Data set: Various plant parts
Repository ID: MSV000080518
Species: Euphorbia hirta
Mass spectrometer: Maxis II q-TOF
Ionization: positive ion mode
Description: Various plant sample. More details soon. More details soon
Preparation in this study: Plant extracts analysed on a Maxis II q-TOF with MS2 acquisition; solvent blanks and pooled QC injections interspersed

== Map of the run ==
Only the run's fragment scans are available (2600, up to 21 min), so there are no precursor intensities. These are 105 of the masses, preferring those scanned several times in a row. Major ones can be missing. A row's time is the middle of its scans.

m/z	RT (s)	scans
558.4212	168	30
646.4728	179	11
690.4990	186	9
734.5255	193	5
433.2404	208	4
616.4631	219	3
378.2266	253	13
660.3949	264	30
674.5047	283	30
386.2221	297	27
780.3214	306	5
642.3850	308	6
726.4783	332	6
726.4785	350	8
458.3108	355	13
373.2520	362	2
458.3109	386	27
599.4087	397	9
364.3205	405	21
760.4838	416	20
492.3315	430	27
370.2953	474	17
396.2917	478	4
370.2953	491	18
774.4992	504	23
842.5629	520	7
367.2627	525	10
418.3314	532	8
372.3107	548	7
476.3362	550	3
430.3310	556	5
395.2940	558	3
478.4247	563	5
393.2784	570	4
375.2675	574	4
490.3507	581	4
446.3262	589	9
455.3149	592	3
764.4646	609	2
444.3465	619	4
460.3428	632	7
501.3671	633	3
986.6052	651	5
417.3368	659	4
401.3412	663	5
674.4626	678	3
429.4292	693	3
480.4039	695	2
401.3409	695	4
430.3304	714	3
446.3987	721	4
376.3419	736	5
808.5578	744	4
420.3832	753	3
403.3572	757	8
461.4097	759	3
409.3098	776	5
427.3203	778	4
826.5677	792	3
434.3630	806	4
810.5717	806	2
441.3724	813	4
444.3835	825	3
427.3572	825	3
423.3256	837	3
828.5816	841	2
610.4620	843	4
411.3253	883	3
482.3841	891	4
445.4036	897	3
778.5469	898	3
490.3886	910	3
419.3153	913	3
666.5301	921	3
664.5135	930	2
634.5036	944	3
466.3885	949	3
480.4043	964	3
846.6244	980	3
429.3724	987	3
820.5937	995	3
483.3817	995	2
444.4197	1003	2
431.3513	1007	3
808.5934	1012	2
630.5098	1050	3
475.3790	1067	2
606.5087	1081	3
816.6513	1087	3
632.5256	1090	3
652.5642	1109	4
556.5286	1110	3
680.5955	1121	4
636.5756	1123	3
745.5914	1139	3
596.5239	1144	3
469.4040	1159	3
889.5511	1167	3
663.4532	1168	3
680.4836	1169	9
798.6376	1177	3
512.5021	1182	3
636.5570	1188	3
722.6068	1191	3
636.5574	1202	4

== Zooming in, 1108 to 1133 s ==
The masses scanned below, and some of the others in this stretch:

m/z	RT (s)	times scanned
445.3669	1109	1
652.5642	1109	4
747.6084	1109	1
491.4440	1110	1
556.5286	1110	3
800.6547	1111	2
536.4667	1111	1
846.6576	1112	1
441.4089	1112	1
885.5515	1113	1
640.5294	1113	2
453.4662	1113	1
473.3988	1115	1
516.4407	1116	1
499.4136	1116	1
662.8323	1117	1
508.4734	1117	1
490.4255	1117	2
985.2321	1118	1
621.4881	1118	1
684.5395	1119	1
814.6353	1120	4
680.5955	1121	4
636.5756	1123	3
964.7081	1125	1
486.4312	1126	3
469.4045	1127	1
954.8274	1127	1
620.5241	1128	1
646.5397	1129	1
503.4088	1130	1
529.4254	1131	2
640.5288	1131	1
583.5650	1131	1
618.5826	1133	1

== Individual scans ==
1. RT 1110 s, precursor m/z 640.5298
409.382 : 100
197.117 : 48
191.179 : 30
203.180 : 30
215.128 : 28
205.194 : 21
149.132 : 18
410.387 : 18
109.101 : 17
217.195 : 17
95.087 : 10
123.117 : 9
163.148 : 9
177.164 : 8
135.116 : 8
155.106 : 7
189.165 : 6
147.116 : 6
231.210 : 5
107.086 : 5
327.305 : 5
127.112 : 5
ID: Ion C41H70NO4+, likely [M+NH4]+ of C41H66O4; structure open. Likely class: Prenol lipids.
Peak formulas, by exact mass: 107.086 C8H11+ | 109.101 C8H13+ | 127.112 C8H15O+ | 147.116 C11H15+ | 155.106 C9H15O2+ | 163.148 C12H19+ | 177.164 C13H21+ | 191.179 C14H23+ | 197.117 C11H17O3+ | 203.180 C15H23+ | 205.194 C15H25+ | 215.128 C11H19O4+ | 217.195 C16H25+ | 231.210 C17H27+ | 327.305 C24H39+ | 409.382 C30H49+

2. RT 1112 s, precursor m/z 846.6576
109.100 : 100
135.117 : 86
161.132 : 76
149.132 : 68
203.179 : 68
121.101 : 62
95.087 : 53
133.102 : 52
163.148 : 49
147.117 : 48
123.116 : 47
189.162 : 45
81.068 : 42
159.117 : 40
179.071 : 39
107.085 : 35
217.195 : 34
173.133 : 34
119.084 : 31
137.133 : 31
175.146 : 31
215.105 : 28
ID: By mass alone: 163.148 C12H19+, 107.085 C8H11+.

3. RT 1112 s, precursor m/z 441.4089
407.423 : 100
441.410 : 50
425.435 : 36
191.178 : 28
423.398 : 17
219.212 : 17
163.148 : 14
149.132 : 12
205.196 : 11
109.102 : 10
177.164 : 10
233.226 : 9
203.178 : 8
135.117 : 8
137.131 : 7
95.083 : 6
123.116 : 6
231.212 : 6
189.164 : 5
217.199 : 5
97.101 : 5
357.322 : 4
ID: Composition C31H53O+; not identified further.

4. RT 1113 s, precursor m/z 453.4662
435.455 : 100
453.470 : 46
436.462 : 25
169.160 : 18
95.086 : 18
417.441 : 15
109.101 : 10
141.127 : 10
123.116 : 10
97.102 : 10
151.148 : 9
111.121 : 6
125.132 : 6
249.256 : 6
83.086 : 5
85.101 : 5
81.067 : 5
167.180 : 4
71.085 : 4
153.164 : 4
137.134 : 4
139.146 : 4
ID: Ion C30H61O2+, likely [M+H]+ of C30H60O2; structure open. Likely class: Fatty Acyls.
Peak formulas, by exact mass: 71.085 C5H11+ | 83.086 C6H11+ | 85.101 C6H13+ | 95.086 C7H11+ | 97.102 C7H13+ | 109.101 C8H13+ | 125.132 C9H17+ | 141.127 C9H17O+ | 151.148 C11H19+ | 153.164 C11H21+ | 249.256 C18H33+ | 435.455 C30H59O+ (H2O lost) | 453.470 C30H61O2+ precursor

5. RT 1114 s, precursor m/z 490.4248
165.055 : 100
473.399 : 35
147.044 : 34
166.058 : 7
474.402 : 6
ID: [M+NH4]+ of C31H52O3; a weak lead is docosyl 3-(4-hydroxyphenyl)prop-2-enoate, CCCCCCCCCCCCCCCCCCCCCCOC(=O)C=Cc1ccc(O)cc1 or something close to it. Likely class: Cinnamic acids and derivatives.
Peak formulas, by exact mass: 147.044 C9H7O2+ | 165.055 C9H9O3+ | 473.399 C31H53O3+ (NH3 lost)

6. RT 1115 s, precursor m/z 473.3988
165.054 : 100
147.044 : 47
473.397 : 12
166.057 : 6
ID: Elutes with scan 5, and the two masses fit one molecule, C31H52O3, as [M+NH4]+ there and [M+H]+ here. That would make the ion C31H53O3+.
Peak formulas, by exact mass: 147.044 C9H7O2+ | 165.054 C9H9O3+ | 473.397 C31H53O3+ precursor

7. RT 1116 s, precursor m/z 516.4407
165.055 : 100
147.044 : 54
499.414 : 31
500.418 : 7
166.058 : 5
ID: Ion C33H58NO3+, likely [M+NH4]+ of C33H54O3; structure open.
Peak formulas, by exact mass: 147.044 C9H7O2+ | 165.055 C9H9O3+ | 499.414 C33H55O3+ (NH3 lost)

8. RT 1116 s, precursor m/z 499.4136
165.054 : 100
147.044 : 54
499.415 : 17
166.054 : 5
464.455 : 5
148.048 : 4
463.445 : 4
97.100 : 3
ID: Comes out with scan 7, and together they fit one molecule, C33H54O3, as [M+NH4]+ there and [M+H]+ here. The ion is then C33H55O3+.
Peak formulas, by exact mass: 147.044 C9H7O2+ | 165.054 C9H9O3+ | 499.415 C33H55O3+ precursor

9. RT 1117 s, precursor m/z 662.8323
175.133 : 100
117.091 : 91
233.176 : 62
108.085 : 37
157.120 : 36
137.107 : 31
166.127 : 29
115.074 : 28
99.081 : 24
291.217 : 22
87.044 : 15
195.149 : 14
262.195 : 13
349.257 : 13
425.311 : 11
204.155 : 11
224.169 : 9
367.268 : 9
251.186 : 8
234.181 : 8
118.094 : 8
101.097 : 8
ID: By mass alone: 137.107 C8H13N2+, 117.091 C6H13O2+, 99.081 C6H11O+, 87.044 C4H7O2+.

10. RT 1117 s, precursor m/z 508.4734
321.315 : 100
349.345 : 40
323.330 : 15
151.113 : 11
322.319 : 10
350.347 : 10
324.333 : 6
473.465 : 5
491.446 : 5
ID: Ranked ion formulas (unconfirmed): C32H62NO3+ 0.70. Under C32H62NO3+: fragment formulas: 491.446 C32H59O3+, 349.345 C24H45O+, 323.330 C22H43O+, 321.315 C22H41O+.

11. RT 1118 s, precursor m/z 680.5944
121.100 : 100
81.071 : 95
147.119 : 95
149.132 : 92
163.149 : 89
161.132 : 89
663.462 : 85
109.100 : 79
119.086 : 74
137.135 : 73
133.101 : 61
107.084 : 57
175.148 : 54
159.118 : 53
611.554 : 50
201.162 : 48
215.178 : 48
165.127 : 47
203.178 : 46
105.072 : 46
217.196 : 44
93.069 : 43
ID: By mass alone: 165.127 C11H17O+.

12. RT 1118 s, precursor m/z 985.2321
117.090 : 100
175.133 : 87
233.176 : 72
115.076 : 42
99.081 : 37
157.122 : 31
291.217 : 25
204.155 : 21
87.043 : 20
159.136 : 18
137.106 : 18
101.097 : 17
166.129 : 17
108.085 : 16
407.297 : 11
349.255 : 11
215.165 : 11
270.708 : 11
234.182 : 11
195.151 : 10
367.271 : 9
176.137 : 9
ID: By mass alone: 157.122 C9H17O2+, 137.106 C8H13N2+, 117.090 C6H13O2+, 101.097 C6H13O+, 99.081 C6H11O+, 87.043 C4H7O2+.

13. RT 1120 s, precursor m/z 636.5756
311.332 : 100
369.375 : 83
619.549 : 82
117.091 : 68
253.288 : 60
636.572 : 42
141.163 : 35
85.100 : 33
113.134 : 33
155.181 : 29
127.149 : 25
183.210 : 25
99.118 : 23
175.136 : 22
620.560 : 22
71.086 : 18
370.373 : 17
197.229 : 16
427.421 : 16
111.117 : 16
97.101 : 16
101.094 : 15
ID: Neutral losses: NH3 to 619.549. By mass alone: 117.091 C6H13O2+, 97.101 C7H13+.

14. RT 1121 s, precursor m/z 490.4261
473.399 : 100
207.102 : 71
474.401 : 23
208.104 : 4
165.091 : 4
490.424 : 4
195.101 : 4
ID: [M+NH4]+ of C31H52O3; probably alpha-TOCHOPHERYL ACETATE, CC(=O)Oc1c(C)c(C)c2c(c1C)CCC(C)(CCCC(C)CCCC(C)CCCC(C)C)O2 or a near isomer. Likely class: Prenol lipids.
Peak formulas, by exact mass: 165.091 C10H13O2+ | 207.102 C12H15O3+ | 473.399 C31H53O3+ (NH3 lost) | 490.424 C31H56NO3+ precursor

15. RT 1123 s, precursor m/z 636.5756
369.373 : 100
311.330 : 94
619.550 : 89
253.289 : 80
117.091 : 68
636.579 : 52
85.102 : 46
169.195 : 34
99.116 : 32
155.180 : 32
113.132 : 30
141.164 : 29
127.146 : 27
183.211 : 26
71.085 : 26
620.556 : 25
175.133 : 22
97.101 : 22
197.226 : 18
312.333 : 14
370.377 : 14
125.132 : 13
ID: Ion C36H78NO7+, likely [M+NH4]+ of C36H74O7; structure open. Likely class: Organooxygen compounds.
Ranked candidates for C36H74O7 [M+NH4]+: CCCCCCCCCCCCCCCCCCOCC(C)OCC(C)OCC(C)OCC(C)OCC(C)OCC(C)O (in silico) (21%) | other (79%)
Peak formulas, by exact mass: 71.085 C5H11+ | 85.102 C6H13+ | 97.101 C7H13+ | 99.116 C7H15+ | 113.132 C8H17+ | 117.091 C6H13O2+ | 125.132 C9H17+ | 141.164 C10H21+ | 169.195 C12H25+ | 175.133 C9H19O3+ | 183.211 C13H27+ | 197.226 C14H29+ | 253.289 C18H37+ | 311.330 C21H43O+ | 619.550 C36H75O7+ (NH3 lost) | 636.579 C36H78NO7+ precursor

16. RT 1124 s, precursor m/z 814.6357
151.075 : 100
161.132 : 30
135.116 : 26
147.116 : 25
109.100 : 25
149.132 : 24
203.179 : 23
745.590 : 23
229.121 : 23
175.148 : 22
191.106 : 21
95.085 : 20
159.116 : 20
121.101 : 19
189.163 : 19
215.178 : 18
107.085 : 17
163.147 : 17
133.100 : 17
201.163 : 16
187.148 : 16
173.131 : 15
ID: By mass alone: 173.131 C13H17+, 159.116 C12H15+, 147.116 C11H15+, 107.085 C8H11+, 95.085 C7H11+.

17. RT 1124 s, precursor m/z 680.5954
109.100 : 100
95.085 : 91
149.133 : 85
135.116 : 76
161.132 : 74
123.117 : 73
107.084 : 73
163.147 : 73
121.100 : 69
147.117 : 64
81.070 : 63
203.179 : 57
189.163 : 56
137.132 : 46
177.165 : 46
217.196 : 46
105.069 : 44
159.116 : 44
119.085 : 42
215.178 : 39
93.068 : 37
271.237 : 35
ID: Ion C45H78NO3+, likely [M+NH4]+ of C45H74O3; structure open.
Peak formulas, by exact mass: 81.070 C6H9+ | 95.085 C7H11+ | 105.069 C8H9+ | 107.084 C8H11+ | 109.100 C8H13+ | 119.085 C9H11+ | 137.132 C10H17+ | 147.117 C11H15+ | 159.116 C12H15+ | 163.147 C12H19+ | 189.163 C14H21+ | 203.179 C15H23+ | 215.178 C16H23+

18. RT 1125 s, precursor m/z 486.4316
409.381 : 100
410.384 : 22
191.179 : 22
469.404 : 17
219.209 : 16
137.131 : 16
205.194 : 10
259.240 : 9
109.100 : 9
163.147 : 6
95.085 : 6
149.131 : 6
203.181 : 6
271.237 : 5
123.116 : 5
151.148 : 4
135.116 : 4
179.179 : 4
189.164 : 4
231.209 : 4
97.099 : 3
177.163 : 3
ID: Ion C32H56NO2+, likely [M+NH4]+ of C32H52O2; structure open. Likely class: Prenol lipids.
Ranked candidates for C32H52O2 [M+NH4]+: lupeol acetate, C=C(C)C1CCC2(C)CCC3(C)C(CCC4C5(C)CCC(OC(C)=O)C(C)(C)C5CCC43C)C12 (19%) | taraxasterol acetate, C=C1CCC2(C)CCC3(C)C(CCC4C5(C)CCC(OC(C)=O)C(C)(C)C5CCC43C)C2C1C (12%) | Germanicol acetate, CC(=O)OC1CCC2(C)C(CCC3(C)C2CCC2C4=CC(C)(C)CCC4(C)CCC23C)C1(C)C (9%) | other (60%)
Peak formulas, by exact mass: 95.085 C7H11+ | 109.100 C8H13+ | 137.131 C10H17+ | 151.148 C11H19+ | 163.147 C12H19+ | 191.179 C14H23+ | 205.194 C15H25+ | 409.381 C30H49+ (C2H7NO2 lost) | 469.404 C32H53O2+ (NH3 lost)

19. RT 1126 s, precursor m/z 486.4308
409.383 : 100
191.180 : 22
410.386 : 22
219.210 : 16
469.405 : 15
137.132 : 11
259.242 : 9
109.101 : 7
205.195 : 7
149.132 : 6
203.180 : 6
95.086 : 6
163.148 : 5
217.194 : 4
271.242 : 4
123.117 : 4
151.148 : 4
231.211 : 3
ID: Ion C32H56NO2+, likely [M+NH4]+ of C32H52O2; structure open. Likely class: Prenol lipids.
Ranked candidates for C32H52O2 [M+NH4]+: lupeol acetate, C=C(C)C1CCC2(C)CCC3(C)C(CCC4C5(C)CCC(OC(C)=O)C(C)(C)C5CCC43C)C12 (19%) | taraxasterol acetate, C=C1CCC2(C)CCC3(C)C(CCC4C5(C)CCC(OC(C)=O)C(C)(C)C5CCC43C)C2C1C (12%) | Germanicol acetate, CC(=O)OC1CCC2(C)C(CCC3(C)C2CCC2C4=CC(C)(C)CCC4(C)CCC23C)C1(C)C (9%) | other (60%)
Peak formulas, by exact mass: 95.086 C7H11+ | 109.101 C8H13+ | 137.132 C10H17+ | 163.148 C12H19+ | 203.180 C15H23+ | 205.195 C15H25+ | 219.210 C16H27+ | 259.242 C19H31+ | 409.383 C30H49+ (C2H7NO2 lost) | 469.405 C32H53O2+ (NH3 lost)

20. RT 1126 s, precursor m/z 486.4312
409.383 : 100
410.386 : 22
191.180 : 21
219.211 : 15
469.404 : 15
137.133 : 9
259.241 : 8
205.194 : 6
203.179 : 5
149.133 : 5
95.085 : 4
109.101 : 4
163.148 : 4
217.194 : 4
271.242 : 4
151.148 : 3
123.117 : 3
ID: Ion C32H56NO2+, likely [M+NH4]+ of C32H52O2; structure open. Likely class: Prenol lipids.
Ranked candidates for C32H52O2 [M+NH4]+: lupeol acetate, C=C(C)C1CCC2(C)CCC3(C)C(CCC4C5(C)CCC(OC(C)=O)C(C)(C)C5CCC43C)C12 (19%) | taraxasterol acetate, C=C1CCC2(C)CCC3(C)C(CCC4C5(C)CCC(OC(C)=O)C(C)(C)C5CCC43C)C2C1C (12%) | Germanicol acetate, CC(=O)OC1CCC2(C)C(CCC3(C)C2CCC2C4=CC(C)(C)CCC4(C)CCC23C)C1(C)C (9%) | other (60%)
Peak formulas, by exact mass: 95.085 C7H11+ | 109.101 C8H13+ | 137.133 C10H17+ | 163.148 C12H19+ | 191.180 C14H23+ | 203.179 C15H23+ | 205.194 C15H25+ | 219.211 C16H27+ | 259.241 C19H31+ | 409.383 C30H49+ (C2H7NO2 lost) | 469.404 C32H53O2+ (NH3 lost)

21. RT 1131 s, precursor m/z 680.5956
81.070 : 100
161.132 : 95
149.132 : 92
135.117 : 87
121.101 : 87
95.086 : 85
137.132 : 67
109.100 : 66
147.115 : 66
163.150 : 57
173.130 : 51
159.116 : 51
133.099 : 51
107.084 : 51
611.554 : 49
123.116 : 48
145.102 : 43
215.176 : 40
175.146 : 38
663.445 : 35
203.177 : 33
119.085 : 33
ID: Ion C45H78NO3+, likely [M+NH4]+ of C45H74O3; structure open.
Peak formulas, by exact mass: 81.070 C6H9+ | 95.086 C7H11+ | 109.100 C8H13+ | 119.085 C9H11+ | 137.132 C10H17+ | 159.116 C12H15+

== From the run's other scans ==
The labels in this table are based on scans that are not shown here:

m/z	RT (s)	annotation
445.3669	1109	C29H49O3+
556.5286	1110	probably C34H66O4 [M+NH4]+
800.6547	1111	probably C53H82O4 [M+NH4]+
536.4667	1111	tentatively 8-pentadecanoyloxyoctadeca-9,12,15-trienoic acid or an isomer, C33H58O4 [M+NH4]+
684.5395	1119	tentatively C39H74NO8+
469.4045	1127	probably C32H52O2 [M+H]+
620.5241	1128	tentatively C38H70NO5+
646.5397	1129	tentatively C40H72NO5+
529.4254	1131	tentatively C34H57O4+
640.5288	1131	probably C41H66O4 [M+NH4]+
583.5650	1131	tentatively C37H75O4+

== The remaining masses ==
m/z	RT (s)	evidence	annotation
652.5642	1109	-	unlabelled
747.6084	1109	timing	probably [M+H-2H2O]+ of the molecule that gives 800.6547 (C53H82O4)
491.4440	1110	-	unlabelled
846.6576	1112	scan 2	unlabelled
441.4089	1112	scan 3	probably C31H53O+
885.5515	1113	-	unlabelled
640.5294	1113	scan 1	probably C41H66O4 [M+NH4]+
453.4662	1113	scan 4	probably C30H60O2 [M+H]+
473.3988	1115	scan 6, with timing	probably [M+H]+ of the molecule that gives 490.4255 (likely alpha-TOCHOPHERYL ACETATE or an isomer)
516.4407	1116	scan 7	probably C33H54O3 [M+NH4]+
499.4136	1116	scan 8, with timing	probably [M+H]+ of the molecule that gives 516.4407 (C33H54O3)
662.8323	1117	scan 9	unlabelled
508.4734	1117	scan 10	unlabelled
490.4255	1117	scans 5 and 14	likely alpha-TOCHOPHERYL ACETATE or an isomer, C31H52O3 [M+NH4]+
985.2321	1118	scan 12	unlabelled
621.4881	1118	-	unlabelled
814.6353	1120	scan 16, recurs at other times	unlabelled (perhaps background, or a peak's tail)
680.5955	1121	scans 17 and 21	probably C45H74O3 [M+NH4]+
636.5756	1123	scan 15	probably C36H74O7 [M+NH4]+
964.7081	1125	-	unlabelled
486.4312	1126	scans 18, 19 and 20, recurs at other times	probably C32H52O2 [M+NH4]+ (perhaps background, or a peak's tail)
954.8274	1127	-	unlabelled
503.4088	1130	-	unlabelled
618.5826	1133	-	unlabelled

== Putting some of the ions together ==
- At 1111 s, 2 masses probably come from one molecule, C53H82O4: 800.6547 [M+NH4]+ and 747.6084 [M+H-2H2O]+.
- At 1116 s, 2 masses probably come from one molecule, C33H54O3: 516.4407 [M+NH4]+ and 499.4136 [M+H]+.
- At 1117 s, 2 masses probably come from one molecule, likely alpha-TOCHOPHERYL ACETATE or an isomer (C31H52O3): 490.4255 [M+NH4]+ and 473.3988 [M+H]+.